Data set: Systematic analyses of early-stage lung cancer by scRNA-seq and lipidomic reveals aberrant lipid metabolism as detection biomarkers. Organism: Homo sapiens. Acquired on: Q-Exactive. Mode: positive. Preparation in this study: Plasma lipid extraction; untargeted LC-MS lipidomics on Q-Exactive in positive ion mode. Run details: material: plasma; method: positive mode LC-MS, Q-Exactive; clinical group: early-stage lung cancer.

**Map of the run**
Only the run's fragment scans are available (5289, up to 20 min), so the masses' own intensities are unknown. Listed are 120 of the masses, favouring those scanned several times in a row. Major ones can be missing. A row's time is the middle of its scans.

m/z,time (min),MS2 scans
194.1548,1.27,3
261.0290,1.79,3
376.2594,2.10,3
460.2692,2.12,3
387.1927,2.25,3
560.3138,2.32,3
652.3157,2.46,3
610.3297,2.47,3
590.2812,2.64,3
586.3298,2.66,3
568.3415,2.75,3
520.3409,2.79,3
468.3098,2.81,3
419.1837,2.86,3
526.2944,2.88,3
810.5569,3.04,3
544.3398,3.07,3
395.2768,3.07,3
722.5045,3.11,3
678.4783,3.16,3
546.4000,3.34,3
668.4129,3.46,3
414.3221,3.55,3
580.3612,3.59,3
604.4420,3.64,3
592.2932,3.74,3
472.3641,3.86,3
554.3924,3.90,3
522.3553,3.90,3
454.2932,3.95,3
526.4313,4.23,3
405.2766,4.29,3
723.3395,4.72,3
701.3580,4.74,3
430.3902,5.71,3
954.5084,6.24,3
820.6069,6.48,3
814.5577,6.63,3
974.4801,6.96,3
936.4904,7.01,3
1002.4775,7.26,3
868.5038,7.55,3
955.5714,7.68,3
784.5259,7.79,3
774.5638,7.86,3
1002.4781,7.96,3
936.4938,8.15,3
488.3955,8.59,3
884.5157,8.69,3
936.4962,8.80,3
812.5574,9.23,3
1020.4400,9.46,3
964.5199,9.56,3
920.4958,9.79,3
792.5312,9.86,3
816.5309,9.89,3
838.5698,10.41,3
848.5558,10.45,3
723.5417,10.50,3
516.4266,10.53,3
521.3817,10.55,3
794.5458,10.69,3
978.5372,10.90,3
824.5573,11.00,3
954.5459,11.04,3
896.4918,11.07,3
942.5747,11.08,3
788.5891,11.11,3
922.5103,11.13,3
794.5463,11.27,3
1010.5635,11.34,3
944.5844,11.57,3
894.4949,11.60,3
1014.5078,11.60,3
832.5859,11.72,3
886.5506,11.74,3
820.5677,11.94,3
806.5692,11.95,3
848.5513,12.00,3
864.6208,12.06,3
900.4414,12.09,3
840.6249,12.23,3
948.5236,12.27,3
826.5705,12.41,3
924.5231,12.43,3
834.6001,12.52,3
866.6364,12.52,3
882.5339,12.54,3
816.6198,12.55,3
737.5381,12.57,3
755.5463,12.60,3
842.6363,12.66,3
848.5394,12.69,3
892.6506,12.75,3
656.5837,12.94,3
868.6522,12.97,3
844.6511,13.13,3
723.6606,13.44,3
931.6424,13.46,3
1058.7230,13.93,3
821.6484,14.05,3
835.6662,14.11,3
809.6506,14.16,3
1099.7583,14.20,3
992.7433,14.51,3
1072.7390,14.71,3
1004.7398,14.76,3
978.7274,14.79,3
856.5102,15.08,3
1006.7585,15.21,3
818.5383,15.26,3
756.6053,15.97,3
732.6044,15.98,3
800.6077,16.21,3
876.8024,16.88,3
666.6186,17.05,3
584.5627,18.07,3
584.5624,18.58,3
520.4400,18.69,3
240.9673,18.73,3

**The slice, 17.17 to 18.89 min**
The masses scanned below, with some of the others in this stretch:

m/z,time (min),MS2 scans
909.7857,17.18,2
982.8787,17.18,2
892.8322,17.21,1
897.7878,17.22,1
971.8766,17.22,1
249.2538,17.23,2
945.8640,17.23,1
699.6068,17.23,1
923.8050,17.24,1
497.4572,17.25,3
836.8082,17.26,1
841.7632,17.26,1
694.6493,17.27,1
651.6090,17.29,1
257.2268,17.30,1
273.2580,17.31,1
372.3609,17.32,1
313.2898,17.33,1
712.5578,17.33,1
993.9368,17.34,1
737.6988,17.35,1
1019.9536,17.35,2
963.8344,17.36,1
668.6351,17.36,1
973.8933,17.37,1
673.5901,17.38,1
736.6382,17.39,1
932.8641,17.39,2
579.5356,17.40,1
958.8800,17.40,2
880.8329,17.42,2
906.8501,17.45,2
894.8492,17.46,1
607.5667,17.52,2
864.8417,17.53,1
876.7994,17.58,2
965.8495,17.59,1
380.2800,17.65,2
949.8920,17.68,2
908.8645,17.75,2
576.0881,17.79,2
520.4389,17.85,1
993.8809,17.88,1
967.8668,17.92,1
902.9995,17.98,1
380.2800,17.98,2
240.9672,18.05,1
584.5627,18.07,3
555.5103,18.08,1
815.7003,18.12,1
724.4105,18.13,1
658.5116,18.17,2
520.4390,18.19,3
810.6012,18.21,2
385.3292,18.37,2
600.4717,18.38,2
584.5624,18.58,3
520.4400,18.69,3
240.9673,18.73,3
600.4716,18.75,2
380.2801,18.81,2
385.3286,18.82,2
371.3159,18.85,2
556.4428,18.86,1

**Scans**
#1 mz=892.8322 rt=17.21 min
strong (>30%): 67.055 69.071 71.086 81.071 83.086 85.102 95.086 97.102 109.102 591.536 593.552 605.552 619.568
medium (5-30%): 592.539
Level 3: TG 53:1 | C56H106O6 | [M+NH4]+.
Annotated peaks: 619.568 = C40H75O4+ | 605.552 = C39H73O4+ | 593.552 = C38H73O4+ | 591.536 = C38H71O4+ | 109.102 = C8H13+ | 97.102 = C7H13+ | 95.086 = C7H11+ | 85.102 = C6H13+ | 83.086 = C6H11+ | 81.071 = C6H9+ | 71.086 = C5H11+ | 69.071 = C5H9+ | 67.055 = C5H7+

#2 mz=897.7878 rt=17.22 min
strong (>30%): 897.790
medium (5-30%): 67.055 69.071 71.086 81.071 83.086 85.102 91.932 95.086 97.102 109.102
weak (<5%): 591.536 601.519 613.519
Appears at about the same time as scan 1, and the two masses fit one molecule, C56H106O6, as [M+NH4]+ there and [M+Na]+ here. The ion is then C56H106NaO6+.
Annotated peaks: 897.790 = precursor | 613.519 = C38H70NaO4+ | 109.102 = C8H13+ | 97.102 = C7H13+ | 95.086 = C7H11+ | 85.102 = C6H13+ | 83.086 = C6H11+ | 81.071 = C6H9+ | 71.086 = C5H11+ | 69.071 = C5H9+ | 67.055 = C5H7+

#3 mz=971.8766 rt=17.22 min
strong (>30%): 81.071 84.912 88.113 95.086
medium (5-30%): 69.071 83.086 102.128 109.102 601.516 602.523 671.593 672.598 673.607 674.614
Ion formula C62H116NO6+; adduct and structure open. (p = 0.95) Likely class: Glycerolipids. The selected precursor is its M+1 isotope peak.

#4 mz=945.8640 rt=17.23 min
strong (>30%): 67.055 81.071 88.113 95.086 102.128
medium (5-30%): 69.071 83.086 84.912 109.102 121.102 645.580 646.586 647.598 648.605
Ion formula C60H114NO6+; adduct and structure open. (p = 0.95) Likely class: Glycerolipids. The selected precursor is its M+1 isotope peak.

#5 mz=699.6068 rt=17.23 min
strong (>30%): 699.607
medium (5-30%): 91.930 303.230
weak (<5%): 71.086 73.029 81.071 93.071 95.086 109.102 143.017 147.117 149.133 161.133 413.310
[M+Na]+ of C47H80O2; a weak lead is SE 29:1/18:2, CCCCCC=CCC=CCCCCCCCC(=O)OC1CCC2(C)C(=CCC3C2CCC2(C)C(C(C)CCC(CC)C(C)C)CCC32)C1 or something close to it. (p = 0.67). Likely class: Steroids and steroid derivatives.
Annotated peaks: 699.607 = precursor | 303.230 = C18H32NaO2+ | 161.133 = C12H17+ | 149.133 = C11H17+ | 147.117 = C11H15+ | 109.102 = C8H13+ | 95.086 = C7H11+ | 93.071 = C7H9+ | 81.071 = C6H9+ | 73.029 = C3H5O2+ | 71.086 = C5H11+

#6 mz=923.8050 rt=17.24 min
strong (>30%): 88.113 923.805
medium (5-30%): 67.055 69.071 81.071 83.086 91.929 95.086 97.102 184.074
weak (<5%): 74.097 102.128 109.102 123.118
Best ion formula, uncertain: C58H108NaO6+. (p = 0.89). Likely class: Glycerolipids. A better scan would help confirm this.
Annotated peaks: 923.805 = precursor | 123.118 = C9H15+ | 109.102 = C8H13+ | 97.102 = C7H13+ | 95.086 = C7H11+ | 83.086 = C6H11+ | 81.071 = C6H9+ | 69.071 = C5H9+ | 67.055 = C5H7+

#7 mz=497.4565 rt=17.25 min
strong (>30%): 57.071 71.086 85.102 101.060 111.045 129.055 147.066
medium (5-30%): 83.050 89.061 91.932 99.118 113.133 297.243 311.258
Ion formula C31H61O4+; adduct and structure open. (p = 0.95). Likely class: Fatty Acyls. A better scan would help confirm this.
Annotated peaks: 311.258 = C19H35O3+ | 297.243 = C18H33O3+ | 147.066 = C6H11O4+ | 129.055 = C6H9O3+ | 113.133 = C8H17+ | 111.045 = C6H7O2+ | 101.060 = C5H9O2+ | 99.118 = C7H15+ | 85.102 = C6H13+ | 83.050 = C5H7O+ | 71.086 = C5H11+ | 57.071 = C4H9+

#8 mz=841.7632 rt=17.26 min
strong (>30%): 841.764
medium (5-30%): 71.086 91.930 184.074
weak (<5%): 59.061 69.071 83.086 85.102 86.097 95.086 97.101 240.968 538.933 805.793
Fragments with one fitting formula: 97.101 C7H13+, 95.086 C7H11+, 86.097 C5H12N+, 85.102 C6H13+, 83.086 C6H11+, 71.086 C5H11+, 69.071 C5H9+, 59.061 C2H7N2+.

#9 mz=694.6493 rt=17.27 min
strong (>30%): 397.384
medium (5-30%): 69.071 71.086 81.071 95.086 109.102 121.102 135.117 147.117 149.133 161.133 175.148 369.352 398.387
Comes out with scan 5, and together they fit one molecule, C47H80O2, as [M+Na]+ there and [M+NH4]+ here. [M+NH4]+ of C47H80O2; a weak lead is SE 29:1/18:2, CCCCCC=CCC=CCCCCCCCC(=O)OC1CCC2(C)C(=CCC3C2CCC2(C)C(C(C)CCC(CC)C(C)C)CCC32)C1 or something close to it. (p = 0.50). Likely class: Steroids and steroid derivatives.
Annotated peaks: 397.384 = C29H49+ | 369.352 = C27H45+ | 175.148 = C13H19+ | 161.133 = C12H17+ | 149.133 = C11H17+ | 147.117 = C11H15+ | 135.117 = C10H15+ | 121.102 = C9H13+ | 109.102 = C8H13+ | 95.086 = C7H11+ | 81.071 = C6H9+ | 71.086 = C5H11+ | 69.071 = C5H9+

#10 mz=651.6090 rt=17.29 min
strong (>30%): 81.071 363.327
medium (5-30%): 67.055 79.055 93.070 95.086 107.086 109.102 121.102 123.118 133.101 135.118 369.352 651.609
A weak lead: CE 18:1, C45H78O2, [M+H]+. (p = 0.59).
Annotated peaks: 651.609 = precursor | 369.352 = C27H45+ | 363.327 = C24H43O2+ | 135.118 = C10H15+ | 133.101 = C10H13+ | 123.118 = C9H15+ | 121.102 = C9H13+ | 109.102 = C8H13+ | 107.086 = C8H11+ | 95.086 = C7H11+ | 93.070 = C7H9+ | 81.071 = C6H9+ | 79.055 = C6H7+ | 67.055 = C5H7+

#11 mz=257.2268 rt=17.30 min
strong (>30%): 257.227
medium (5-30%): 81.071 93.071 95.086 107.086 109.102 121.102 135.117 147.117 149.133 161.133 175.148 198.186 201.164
Ion formula C19H29+; adduct and structure open. (p = 1.00). Likely class: Steroids and steroid derivatives.
Possible structures (probability): Androstane-3,17-diol, CC12CCC3C(CCC4CC(O)CCC43C)C1CCC2O as [M+H-2H2O]+: 17% | CC12CCCC1C1CC=C3CC(O)CCC3(C)C1CC2 as [M+H-H2O]+: 9% | CC12CCCC=C1CCC1C2CCC2(C)C(O)CCC12 as [M+H-H2O]+: 9% | other: 65%
Annotated peaks: 257.227 = precursor | 201.164 = C15H21+ loss of C4H8 | 175.148 = C13H19+ loss of C6H10 | 161.133 = C12H17+ loss of C7H12 | 149.133 = C11H17+ | 147.117 = C11H15+ | 135.117 = C10H15+ | 121.102 = C9H13+ | 109.102 = C8H13+ | 107.086 = C8H11+ | 95.086 = C7H11+ | 93.071 = C7H9+ | 81.071 = C6H9+

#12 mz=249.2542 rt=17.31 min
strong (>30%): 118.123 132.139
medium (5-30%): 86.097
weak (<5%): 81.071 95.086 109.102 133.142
Fragments with one fitting formula: 132.139 C7H18NO+, 118.123 C6H16NO+.

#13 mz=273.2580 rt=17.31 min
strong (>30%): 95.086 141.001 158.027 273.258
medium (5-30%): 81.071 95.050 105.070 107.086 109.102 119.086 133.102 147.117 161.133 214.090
Best ion formula, uncertain: C20H33+. (p = 0.74).
Annotated peaks: 273.258 = precursor | 161.133 = C12H17+ | 147.117 = C11H15+ | 133.102 = C10H13+ | 119.086 = C9H11+ | 109.102 = C8H13+ | 107.086 = C8H11+ | 105.070 = C8H9+ | 95.086 = C7H11+ | 81.071 = C6H9+

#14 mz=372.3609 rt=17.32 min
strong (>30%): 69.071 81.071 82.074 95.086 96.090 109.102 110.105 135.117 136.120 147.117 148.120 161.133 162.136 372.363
Fragments with one fitting formula: 161.133 C12H17+, 147.117 C11H15+, 135.117 C10H15+, 109.102 C8H13+, 95.086 C7H11+, 81.071 C6H9+, 69.071 C5H9+.

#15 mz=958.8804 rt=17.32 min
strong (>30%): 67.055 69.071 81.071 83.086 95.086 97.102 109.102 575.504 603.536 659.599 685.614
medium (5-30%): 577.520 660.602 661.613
Level 3: TG 58:3 | C61H112O6 | [M+NH4]+.
Annotated peaks: 685.614 = C45H81O4+ | 661.613 = C43H81O4+ | 659.599 = C43H79O4+ | 603.536 = C39H71O4+ | 577.520 = C37H69O4+ | 575.504 = C37H67O4+ | 109.102 = C8H13+ | 97.102 = C7H13+ | 95.086 = C7H11+ | 83.086 = C6H11+ | 81.071 = C6H9+ | 69.071 = C5H9+ | 67.055 = C5H7+

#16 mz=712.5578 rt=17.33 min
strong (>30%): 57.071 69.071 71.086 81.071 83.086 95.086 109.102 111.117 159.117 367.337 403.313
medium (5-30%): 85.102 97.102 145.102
Fragments with one fitting formula: 159.117 C12H15+, 145.102 C11H13+, 111.117 C8H15+, 109.102 C8H13+, 97.102 C7H13+, 95.086 C7H11+, 85.102 C6H13+, 83.086 C6H11+, 81.071 C6H9+, 71.086 C5H11+, 69.071 C5H9+, 57.071 C4H9+.

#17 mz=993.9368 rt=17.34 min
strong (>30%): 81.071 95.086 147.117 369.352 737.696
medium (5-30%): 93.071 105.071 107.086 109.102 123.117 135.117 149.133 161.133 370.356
Fragments with one fitting formula: 161.133 C12H17+, 149.133 C11H17+, 147.117 C11H15+, 135.117 C10H15+, 123.117 C9H15+, 109.102 C8H13+, 107.086 C8H11+, 105.071 C8H9+, 95.086 C7H11+, 93.071 C7H9+, 81.071 C6H9+.

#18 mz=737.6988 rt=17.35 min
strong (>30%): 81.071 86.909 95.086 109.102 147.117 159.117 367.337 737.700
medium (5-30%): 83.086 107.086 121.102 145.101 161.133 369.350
Formula candidates: C47H93O5+, score 0.47. Fragments with one fitting formula: 159.117 C12H15+, 147.117 C11H15+, 121.102 C9H13+, 109.102 C8H13+, 107.086 C8H11+, 95.086 C7H11+, 83.086 C6H11+, 81.071 C6H9+.

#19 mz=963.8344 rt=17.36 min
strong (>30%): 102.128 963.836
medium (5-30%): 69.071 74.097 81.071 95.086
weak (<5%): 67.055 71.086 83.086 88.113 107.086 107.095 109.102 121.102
Elutes with scan 15, and the two masses fit one molecule, C61H112O6, as [M+NH4]+ there and [M+Na]+ here. That would make the ion C61H112NaO6+.

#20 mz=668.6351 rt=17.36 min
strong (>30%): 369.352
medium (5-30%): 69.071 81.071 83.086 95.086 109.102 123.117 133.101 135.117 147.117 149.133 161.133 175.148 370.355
Comes out with scan 10, and together they fit one molecule, C45H78O2, as [M+H]+ there and [M+NH4]+ here. Level 3: CE 18:1 | C45H78O2 | [M+NH4]+.
Annotated peaks: 369.352 = C27H45+ | 175.148 = C13H19+ | 161.133 = C12H17+ | 149.133 = C11H17+ | 147.117 = C11H15+ | 135.117 = C10H15+ | 133.101 = C10H13+ | 123.117 = C9H15+ | 109.102 = C8H13+ | 95.086 = C7H11+ | 83.086 = C6H11+ | 81.071 = C6H9+ | 69.071 = C5H9+

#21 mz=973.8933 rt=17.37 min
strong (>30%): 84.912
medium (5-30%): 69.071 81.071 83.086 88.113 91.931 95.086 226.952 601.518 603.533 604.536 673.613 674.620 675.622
Best ion formula, uncertain: C62H118NO6+. The selected precursor is its M+1 isotope peak.

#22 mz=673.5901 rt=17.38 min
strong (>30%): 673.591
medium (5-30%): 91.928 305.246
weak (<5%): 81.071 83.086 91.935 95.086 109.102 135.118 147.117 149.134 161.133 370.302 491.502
Appears at about the same time as scan 20, and the two masses fit one molecule, C45H78O2, as [M+NH4]+ there and [M+Na]+ here. That would make the ion C45H78NaO2+.
Annotated peaks: 673.591 = precursor | 305.246 = C18H34NaO2+ | 161.133 = C12H17+ | 149.134 = C11H17+ | 147.117 = C11H15+ | 135.118 = C10H15+ | 109.102 = C8H13+ | 95.086 = C7H11+ | 83.086 = C6H11+ | 81.071 = C6H9+

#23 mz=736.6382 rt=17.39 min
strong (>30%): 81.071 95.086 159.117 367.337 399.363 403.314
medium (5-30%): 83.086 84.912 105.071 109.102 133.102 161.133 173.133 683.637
Formula candidates: C45H87NO4P+, score 0.10. Fragments with one fitting formula: 173.133 C13H17+, 161.133 C12H17+, 159.117 C12H15+, 133.102 C10H13+, 109.102 C8H13+, 105.071 C8H9+, 95.086 C7H11+, 83.086 C6H11+, 81.071 C6H9+.

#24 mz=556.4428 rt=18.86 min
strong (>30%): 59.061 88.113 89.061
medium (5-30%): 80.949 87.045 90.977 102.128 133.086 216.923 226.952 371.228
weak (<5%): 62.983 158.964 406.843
Best ion formula, uncertain: C28H62NO9+. The call may need more than this one scan. Much of the strong signal is not assigned to this ion.

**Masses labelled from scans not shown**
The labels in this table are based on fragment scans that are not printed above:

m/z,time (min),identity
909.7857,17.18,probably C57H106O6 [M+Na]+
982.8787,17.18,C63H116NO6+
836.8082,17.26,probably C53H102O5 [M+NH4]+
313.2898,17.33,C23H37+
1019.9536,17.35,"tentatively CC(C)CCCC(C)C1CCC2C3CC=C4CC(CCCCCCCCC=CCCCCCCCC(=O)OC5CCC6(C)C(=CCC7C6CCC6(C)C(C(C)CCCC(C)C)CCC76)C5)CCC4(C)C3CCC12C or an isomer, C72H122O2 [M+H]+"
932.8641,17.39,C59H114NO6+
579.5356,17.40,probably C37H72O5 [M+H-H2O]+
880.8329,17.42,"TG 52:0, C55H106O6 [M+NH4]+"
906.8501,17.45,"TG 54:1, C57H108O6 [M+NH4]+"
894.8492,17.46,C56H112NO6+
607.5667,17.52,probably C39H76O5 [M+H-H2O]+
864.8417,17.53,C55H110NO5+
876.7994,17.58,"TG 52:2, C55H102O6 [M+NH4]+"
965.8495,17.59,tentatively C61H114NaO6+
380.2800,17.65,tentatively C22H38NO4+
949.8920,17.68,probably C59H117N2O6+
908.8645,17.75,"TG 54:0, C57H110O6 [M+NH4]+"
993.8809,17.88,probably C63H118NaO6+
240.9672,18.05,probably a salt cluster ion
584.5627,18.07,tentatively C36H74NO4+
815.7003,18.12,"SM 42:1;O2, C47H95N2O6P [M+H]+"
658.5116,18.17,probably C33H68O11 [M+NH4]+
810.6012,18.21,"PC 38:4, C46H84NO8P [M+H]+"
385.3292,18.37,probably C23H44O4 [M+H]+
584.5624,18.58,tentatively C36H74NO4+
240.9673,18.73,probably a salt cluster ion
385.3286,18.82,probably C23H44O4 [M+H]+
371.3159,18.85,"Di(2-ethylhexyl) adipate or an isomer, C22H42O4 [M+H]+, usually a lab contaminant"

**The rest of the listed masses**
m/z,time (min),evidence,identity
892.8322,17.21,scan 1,"TG 53:1, C56H106O6 [M+NH4]+"
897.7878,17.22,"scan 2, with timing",probably [M+Na]+ of the molecule that gives 892.8322 (TG 53:1)
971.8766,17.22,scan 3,perhaps an isotope peak of C62H116NO6+
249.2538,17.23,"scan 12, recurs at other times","unknown (perhaps background, or a peak's tail)"
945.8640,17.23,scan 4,perhaps an isotope peak of C60H114NO6+
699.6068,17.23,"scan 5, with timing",probably [M+Na]+ of the molecule that gives 694.6493 (tentatively SE 29:1/18:2 or an isomer)
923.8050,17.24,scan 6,tentatively C58H108NaO6+
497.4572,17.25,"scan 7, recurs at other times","probably C31H61O4+ (perhaps background, or a peak's tail)"
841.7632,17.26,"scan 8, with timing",probably [M+Na]+ of the molecule that gives 836.8082 (C53H102O5)
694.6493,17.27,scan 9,"tentatively SE 29:1/18:2 or an isomer, C47H80O2 [M+NH4]+"
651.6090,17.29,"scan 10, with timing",probably [M+H]+ of the molecule that gives 668.6351 (CE 18:1)
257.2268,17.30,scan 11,C19H29+
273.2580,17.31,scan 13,tentatively C20H33+
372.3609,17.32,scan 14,unknown
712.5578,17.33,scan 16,unknown
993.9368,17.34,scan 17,unknown
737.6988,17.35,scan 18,unknown
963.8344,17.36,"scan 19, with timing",probably [M+Na]+ of the molecule that gives 958.8800 (TG 58:3)
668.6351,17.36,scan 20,"CE 18:1, C45H78O2 [M+NH4]+"
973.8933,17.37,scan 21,perhaps an isotope peak of C62H118NO6+
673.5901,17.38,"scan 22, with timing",probably [M+Na]+ of the molecule that gives 668.6351 (CE 18:1)
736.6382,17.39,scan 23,unknown
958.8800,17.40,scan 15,"TG 58:3, C61H112O6 [M+NH4]+"
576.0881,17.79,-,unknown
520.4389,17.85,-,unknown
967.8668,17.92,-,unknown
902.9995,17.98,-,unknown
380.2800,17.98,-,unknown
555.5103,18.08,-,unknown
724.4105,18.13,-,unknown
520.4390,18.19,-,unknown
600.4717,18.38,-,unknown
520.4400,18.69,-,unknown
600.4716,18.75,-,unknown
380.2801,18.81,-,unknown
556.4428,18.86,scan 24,tentatively C28H62NO9+ (the spectrum may be mixed)

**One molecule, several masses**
- At 17.21 min, 2 masses probably come from one molecule, TG 53:1 (C56H106O6): 892.8322 [M+NH4]+ and 897.7878 [M+Na]+.
- At 17.26 min, 2 masses probably come from one molecule, C53H102O5: 836.8082 [M+NH4]+ and 841.7632 [M+Na]+.
- At 17.27 min, 2 masses probably come from one molecule, tentatively SE 29:1/18:2 or an isomer (C47H80O2): 694.6493 [M+NH4]+ and 699.6068 [M+Na]+.
- At 17.36 min, 3 masses probably come from one molecule, CE 18:1 (C45H78O2): 668.6351 [M+NH4]+, 651.6090 [M+H]+ and 673.5901 [M+Na]+.
- At 17.40 min, 2 masses probably come from one molecule, TG 58:3 (C61H112O6): 958.8800 [M+NH4]+ and 963.8344 [M+Na]+.